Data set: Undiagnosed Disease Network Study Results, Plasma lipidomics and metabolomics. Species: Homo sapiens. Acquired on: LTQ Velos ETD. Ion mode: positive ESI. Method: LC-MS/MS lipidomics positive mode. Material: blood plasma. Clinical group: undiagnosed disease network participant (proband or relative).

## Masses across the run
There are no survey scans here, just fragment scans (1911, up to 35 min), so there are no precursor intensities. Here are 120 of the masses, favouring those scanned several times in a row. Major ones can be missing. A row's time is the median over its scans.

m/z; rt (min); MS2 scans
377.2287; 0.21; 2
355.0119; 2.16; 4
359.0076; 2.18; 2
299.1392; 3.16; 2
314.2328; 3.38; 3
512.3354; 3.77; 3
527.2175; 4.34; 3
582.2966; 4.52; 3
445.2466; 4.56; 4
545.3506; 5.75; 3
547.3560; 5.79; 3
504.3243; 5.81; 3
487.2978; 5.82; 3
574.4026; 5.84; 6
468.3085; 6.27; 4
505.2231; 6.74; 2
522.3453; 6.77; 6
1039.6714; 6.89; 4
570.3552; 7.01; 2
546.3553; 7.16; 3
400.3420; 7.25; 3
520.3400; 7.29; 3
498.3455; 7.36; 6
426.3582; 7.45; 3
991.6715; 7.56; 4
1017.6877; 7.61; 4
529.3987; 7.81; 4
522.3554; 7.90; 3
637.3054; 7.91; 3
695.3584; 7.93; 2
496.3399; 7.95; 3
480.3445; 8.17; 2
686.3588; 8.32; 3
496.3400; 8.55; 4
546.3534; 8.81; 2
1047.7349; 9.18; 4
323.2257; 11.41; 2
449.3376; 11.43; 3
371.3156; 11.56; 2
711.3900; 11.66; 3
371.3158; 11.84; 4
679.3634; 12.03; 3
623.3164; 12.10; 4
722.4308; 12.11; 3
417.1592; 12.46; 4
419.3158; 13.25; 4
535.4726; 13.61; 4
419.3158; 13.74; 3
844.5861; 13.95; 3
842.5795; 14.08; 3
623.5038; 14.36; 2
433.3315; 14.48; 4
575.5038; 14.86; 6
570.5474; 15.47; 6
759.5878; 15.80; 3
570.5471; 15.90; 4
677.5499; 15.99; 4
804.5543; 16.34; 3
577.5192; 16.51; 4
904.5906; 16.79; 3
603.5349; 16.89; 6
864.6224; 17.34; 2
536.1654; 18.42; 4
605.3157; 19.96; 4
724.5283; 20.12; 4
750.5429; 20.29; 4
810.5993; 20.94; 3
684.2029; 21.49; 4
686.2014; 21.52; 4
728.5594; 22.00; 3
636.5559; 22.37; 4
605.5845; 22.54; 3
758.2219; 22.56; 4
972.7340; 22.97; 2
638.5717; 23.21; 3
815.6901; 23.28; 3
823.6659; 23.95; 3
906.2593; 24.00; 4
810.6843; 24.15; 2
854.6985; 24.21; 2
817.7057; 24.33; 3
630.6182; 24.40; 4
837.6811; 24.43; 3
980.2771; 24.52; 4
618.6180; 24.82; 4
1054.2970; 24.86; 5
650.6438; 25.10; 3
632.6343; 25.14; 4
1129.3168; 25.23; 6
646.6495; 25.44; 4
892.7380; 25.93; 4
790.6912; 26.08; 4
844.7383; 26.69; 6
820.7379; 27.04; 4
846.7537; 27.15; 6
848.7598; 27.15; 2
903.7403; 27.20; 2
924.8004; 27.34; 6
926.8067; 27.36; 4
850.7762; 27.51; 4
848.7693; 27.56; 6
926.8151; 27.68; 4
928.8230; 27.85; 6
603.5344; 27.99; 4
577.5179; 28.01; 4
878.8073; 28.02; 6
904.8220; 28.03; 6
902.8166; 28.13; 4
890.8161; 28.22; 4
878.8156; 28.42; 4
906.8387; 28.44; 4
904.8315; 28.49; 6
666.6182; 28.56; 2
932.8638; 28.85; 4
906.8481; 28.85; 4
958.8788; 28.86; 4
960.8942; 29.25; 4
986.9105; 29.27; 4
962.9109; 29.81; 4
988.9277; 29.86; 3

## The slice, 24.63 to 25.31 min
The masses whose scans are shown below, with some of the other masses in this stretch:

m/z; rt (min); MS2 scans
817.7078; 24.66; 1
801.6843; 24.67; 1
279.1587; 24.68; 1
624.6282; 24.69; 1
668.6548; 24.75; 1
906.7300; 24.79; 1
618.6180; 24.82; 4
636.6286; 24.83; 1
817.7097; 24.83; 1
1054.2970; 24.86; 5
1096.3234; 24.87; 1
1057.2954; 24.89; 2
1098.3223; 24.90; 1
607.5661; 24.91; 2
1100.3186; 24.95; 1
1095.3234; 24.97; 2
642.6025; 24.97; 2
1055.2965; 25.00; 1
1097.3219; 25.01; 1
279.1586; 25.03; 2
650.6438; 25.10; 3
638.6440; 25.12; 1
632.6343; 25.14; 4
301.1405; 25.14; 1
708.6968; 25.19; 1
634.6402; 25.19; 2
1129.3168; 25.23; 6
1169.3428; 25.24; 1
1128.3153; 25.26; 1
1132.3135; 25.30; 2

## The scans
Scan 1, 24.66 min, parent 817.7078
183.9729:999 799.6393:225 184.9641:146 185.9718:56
Best ion formula, uncertain: C47H96N2O6P+. The selected precursor is its M+2 isotope peak.

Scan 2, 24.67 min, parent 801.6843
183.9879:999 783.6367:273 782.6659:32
Best ion formula, uncertain: C46H94N2O6P+.

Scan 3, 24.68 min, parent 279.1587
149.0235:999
Likely formula C16H22O4 ([M+H]+, ion C16H23O4+). (p = 0.95). Class: Benzene and substituted derivatives.
Chance of each structure for C16H22O4 [M+H]+:
Dibutyl phthalate, CCCCOC(=O)c1ccccc1C(=O)OCCCC: 29%
Octyl hydrogen phthalate, CCCCCCCCOC(=O)c1ccccc1C(=O)O: 7%
Diisobutyl phthalate, CC(C)COC(=O)c1ccccc1C(=O)OCC(C)C: 6%
none of these: 58%
Peak assignments:
149.0235: C8H5O3+ loss of C8H18O

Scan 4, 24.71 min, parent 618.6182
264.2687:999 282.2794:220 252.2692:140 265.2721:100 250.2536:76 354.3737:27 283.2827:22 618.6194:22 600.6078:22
Fragments are those of a ceramide. Mass fits Cer 18:1;O2/23:0, C41H81NO3, as [M+H-H2O]+.
Peak assignments:
250.2536: C17H32N+
252.2692: C17H34N+
264.2687: C18H34N+
282.2794: C18H36NO+
618.6194: C41H80NO2+ precursor

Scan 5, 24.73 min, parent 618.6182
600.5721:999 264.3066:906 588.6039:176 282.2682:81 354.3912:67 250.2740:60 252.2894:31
Composition C41H80NO2+; not identified further. A better scan would help confirm this. Much of the strong signal is not assigned to this ion.

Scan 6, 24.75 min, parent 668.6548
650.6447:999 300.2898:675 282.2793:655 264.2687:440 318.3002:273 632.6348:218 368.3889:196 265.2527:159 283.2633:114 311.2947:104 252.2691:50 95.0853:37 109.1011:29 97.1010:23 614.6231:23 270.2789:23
Likely the lipid Cer 42:0;O3 (C42H85NO4, [M+H]+). (p = 0.72).
Peak assignments:
252.2691: C17H34N+
264.2687: C18H34N+
265.2527: C18H33O+
282.2793: C18H36NO+
283.2633: C18H35O2+
300.2898: C18H38NO2+
311.2947: C20H39O2+
318.3002: C18H40NO3+
368.3889: C24H50NO+
632.6348: C42H82NO2+ loss of 2 H2O
650.6447: C42H84NO3+ loss of H2O

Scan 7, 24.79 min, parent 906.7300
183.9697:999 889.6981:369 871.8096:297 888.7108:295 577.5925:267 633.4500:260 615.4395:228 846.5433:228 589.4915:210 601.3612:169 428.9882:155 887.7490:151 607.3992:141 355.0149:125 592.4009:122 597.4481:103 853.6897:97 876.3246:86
Best ion formula, uncertain: C54H101NO7P+. A better scan would help confirm this.

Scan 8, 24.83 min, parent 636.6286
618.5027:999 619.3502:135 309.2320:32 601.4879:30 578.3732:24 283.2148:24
Best ion formula, uncertain: C41H82NO3+. Much of the strong signal is not assigned to this ion.

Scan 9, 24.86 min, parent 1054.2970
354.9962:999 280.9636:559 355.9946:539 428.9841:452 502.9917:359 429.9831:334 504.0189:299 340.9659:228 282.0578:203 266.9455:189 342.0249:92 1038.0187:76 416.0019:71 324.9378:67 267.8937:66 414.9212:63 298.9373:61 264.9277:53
Likely siloxane background ion. A better scan would help confirm this. (p = 0.93)

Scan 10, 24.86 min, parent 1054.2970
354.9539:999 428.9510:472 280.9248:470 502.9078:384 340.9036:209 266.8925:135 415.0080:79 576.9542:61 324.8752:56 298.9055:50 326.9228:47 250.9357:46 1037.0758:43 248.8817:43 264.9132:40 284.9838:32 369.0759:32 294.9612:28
Likely siloxane background ion. A better scan would help confirm this. (p = 0.93)

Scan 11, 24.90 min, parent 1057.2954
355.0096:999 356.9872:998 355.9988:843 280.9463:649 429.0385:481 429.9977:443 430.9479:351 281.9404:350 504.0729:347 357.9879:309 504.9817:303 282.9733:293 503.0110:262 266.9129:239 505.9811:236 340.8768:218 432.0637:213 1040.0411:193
Likely siloxane background ion. A better scan would help confirm this. (p = 0.93)

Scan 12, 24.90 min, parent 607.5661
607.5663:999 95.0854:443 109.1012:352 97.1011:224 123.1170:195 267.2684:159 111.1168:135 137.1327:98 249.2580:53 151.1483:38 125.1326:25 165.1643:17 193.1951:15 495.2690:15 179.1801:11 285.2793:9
Composition C39H75O4+; not identified further. (p = 1.00). Class: Glycerolipids.
Peak assignments:
95.0854: C7H11+
97.1011: C7H13+
109.1012: C8H13+
111.1168: C8H15+
123.1170: C9H15+
125.1326: C9H17+
137.1327: C10H17+
151.1483: C11H19+
249.2580: C18H33+
267.2684: C18H35O+
607.5663: C39H75O4+ precursor

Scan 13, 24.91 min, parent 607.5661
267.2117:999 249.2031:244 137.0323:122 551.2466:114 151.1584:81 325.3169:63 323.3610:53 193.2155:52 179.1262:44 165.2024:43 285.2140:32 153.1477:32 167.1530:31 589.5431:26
Best ion formula, uncertain: C39H75O4+. (p = 0.71).
Peak assignments:
267.2117: C20H27+

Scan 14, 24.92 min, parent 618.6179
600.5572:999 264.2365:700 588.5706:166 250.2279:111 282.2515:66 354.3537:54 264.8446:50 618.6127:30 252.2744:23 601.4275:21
Composition C41H80NO2+; not identified further. A better scan would help confirm this. Much of the strong signal is not assigned to this ion.

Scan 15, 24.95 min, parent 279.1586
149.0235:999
Likely formula C16H22O4 ([M+H]+, ion C16H23O4+). (p = 0.96). Class: Benzene and substituted derivatives.
Peak assignments:
149.0235: C8H5O3+ loss of C8H18O

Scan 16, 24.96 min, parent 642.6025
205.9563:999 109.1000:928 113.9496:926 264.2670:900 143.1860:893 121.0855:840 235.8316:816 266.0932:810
Best ion formula, uncertain: C39H80NO5+.

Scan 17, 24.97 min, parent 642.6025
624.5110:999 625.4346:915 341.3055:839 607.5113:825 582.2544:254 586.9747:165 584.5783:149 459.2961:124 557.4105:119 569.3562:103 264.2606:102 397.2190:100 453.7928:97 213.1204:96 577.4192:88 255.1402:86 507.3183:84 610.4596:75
Best ion formula, uncertain: C39H80NO5+.

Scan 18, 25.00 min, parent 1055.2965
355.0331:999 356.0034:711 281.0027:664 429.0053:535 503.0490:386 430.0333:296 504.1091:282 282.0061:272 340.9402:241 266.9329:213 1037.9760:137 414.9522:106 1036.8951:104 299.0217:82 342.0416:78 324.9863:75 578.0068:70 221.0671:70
Likely siloxane background ion. A better scan would help confirm this. (p = 0.93)

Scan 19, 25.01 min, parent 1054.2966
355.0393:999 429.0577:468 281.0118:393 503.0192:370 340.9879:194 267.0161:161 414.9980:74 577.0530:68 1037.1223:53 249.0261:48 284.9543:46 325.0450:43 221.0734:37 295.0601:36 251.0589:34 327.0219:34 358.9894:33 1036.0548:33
Likely siloxane background ion. A better scan would help confirm this. (p = 0.93)

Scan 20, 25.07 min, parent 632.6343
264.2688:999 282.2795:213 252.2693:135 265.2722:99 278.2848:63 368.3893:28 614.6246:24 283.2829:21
Composition C42H82NO2+; not identified further. (p = 1.00). Class: Sphingolipids.
Peak assignments:
252.2693: C17H34N+
264.2688: C18H34N+
278.2848: C19H36N+
282.2795: C18H36NO+

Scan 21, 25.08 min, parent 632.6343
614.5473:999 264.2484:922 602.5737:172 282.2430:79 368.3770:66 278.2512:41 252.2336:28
Composition C42H82NO2+; not identified further. A better scan would help confirm this. Much of the strong signal is not assigned to this ion.

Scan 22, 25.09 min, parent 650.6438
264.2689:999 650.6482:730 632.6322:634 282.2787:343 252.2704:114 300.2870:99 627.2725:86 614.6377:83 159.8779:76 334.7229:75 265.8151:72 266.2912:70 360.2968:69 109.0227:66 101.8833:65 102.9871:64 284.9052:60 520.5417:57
The fragments point to ceramide: Cer 18:1;O2/24:0, C42H83NO3, [M+H]+.
Peak assignments:
264.2689: C18H34N+
282.2787: C18H36NO+
632.6322: C42H82NO2+ loss of H2O
650.6482: C42H84NO3+ precursor

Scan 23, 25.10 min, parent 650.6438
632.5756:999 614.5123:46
Best ion formula, uncertain: C42H84NO3+. Much of the strong signal is not assigned to this ion.

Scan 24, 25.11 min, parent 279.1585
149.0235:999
[M+H]+ of C16H22O4; a weak lead is Dibutyl phthalate, CCCCOC(=O)c1ccccc1C(=O)OCCCC or something close to it. (p = 0.52). Class: Benzene and substituted derivatives.
Peak assignments:
149.0235: C8H5O3+ loss of C8H18O

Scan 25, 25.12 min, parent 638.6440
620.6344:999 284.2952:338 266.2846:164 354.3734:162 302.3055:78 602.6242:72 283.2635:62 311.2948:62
Likely the lipid Cer 41:0;O2 (C41H83NO3, [M+H]+). (p = 0.82).
Peak assignments:
266.2846: C18H36N+
283.2635: C18H35O2+
284.2952: C18H38NO+
302.3055: C18H40NO2+
311.2948: C20H39O2+
354.3734: C23H48NO+
602.6242: C41H80NO+ loss of 2 H2O
620.6344: C41H82NO2+ loss of H2O

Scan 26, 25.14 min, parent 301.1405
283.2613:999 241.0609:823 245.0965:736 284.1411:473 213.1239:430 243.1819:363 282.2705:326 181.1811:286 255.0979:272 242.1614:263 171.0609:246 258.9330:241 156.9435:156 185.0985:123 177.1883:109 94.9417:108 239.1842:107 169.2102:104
Best ion formula, uncertain: C16H22NaO4+. A better scan would help confirm this. Much of the strong signal is not assigned to this ion.

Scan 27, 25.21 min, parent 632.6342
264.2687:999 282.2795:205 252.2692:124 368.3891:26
Elutes with scan 22, and together they fit one molecule, C42H83NO3, as [M+H]+ there and [M+H-H2O]+ here. Level 3: Cer 18:1;O2/24:0 | C42H83NO3 | [M+H-H2O]+.
Peak assignments:
252.2692: C17H34N+
264.2687: C18H34N+
282.2795: C18H36NO+

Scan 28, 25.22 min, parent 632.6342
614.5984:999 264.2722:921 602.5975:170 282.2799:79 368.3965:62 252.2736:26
Comes out with scan 22, and together they fit one molecule, C42H83NO3, as [M+H]+ there and [M+H-H2O]+ here. Tentatively the lipid Cer 42:1;O2 (C42H83NO3, [M+H-H2O]+). A better scan would help confirm this. (p = 0.67).
Peak assignments:
282.2799: C18H36NO+
614.5984: C42H78O2+•

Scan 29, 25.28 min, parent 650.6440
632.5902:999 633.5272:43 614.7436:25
Best ion formula, uncertain: C42H84NO3+. Much of the strong signal is not assigned to this ion.

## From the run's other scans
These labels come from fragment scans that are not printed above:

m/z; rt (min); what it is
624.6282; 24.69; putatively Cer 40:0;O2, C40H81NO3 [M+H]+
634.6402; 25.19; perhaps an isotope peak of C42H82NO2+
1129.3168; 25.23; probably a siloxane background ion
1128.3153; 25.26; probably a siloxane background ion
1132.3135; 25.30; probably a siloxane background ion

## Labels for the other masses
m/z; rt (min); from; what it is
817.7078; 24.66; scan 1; perhaps an isotope peak of C47H96N2O6P+
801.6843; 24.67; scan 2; tentatively C46H94N2O6P+
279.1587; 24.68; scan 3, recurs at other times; probably C16H22O4 [M+H]+ (perhaps background, or a peak's tail)
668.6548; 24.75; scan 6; likely Cer 42:0;O3, C42H85NO4 [M+H]+
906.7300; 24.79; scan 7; tentatively C54H101NO7P+
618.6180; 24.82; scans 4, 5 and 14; Cer 18:1;O2/23:0, C41H81NO3 [M+H-H2O]+
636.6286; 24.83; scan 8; tentatively C41H82NO3+ (the spectrum may be mixed)
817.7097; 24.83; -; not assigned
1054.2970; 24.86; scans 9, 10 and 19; probably a siloxane background ion
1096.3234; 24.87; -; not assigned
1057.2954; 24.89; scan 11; probably a siloxane background ion
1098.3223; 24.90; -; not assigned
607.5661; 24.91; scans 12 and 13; C39H75O4+
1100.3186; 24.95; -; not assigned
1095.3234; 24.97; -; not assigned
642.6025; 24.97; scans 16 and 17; tentatively C39H80NO5+
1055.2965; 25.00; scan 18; probably a siloxane background ion
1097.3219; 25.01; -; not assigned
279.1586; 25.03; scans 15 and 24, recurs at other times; tentatively Dibutyl phthalate or an isomer, C16H22O4 [M+H]+, usually a lab contaminant (perhaps background, or a peak's tail)
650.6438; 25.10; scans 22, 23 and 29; Cer 18:1;O2/24:0, C42H83NO3 [M+H]+
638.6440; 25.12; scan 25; likely Cer 41:0;O2, C41H83NO3 [M+H]+
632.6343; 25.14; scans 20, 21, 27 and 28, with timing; probably [M+H-H2O]+ of the molecule that gives 650.6438 (Cer 18:1;O2/24:0)
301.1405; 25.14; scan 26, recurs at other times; tentatively C16H22NaO4+ (the spectrum may be mixed) (perhaps background, or a peak's tail)
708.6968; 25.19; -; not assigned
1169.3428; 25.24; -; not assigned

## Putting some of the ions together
- At 25.10 min, 2 masses probably come from one molecule, Cer 18:1;O2/24:0 (C42H83NO3): 650.6438 [M+H]+ and 632.6343 [M+H-H2O]+.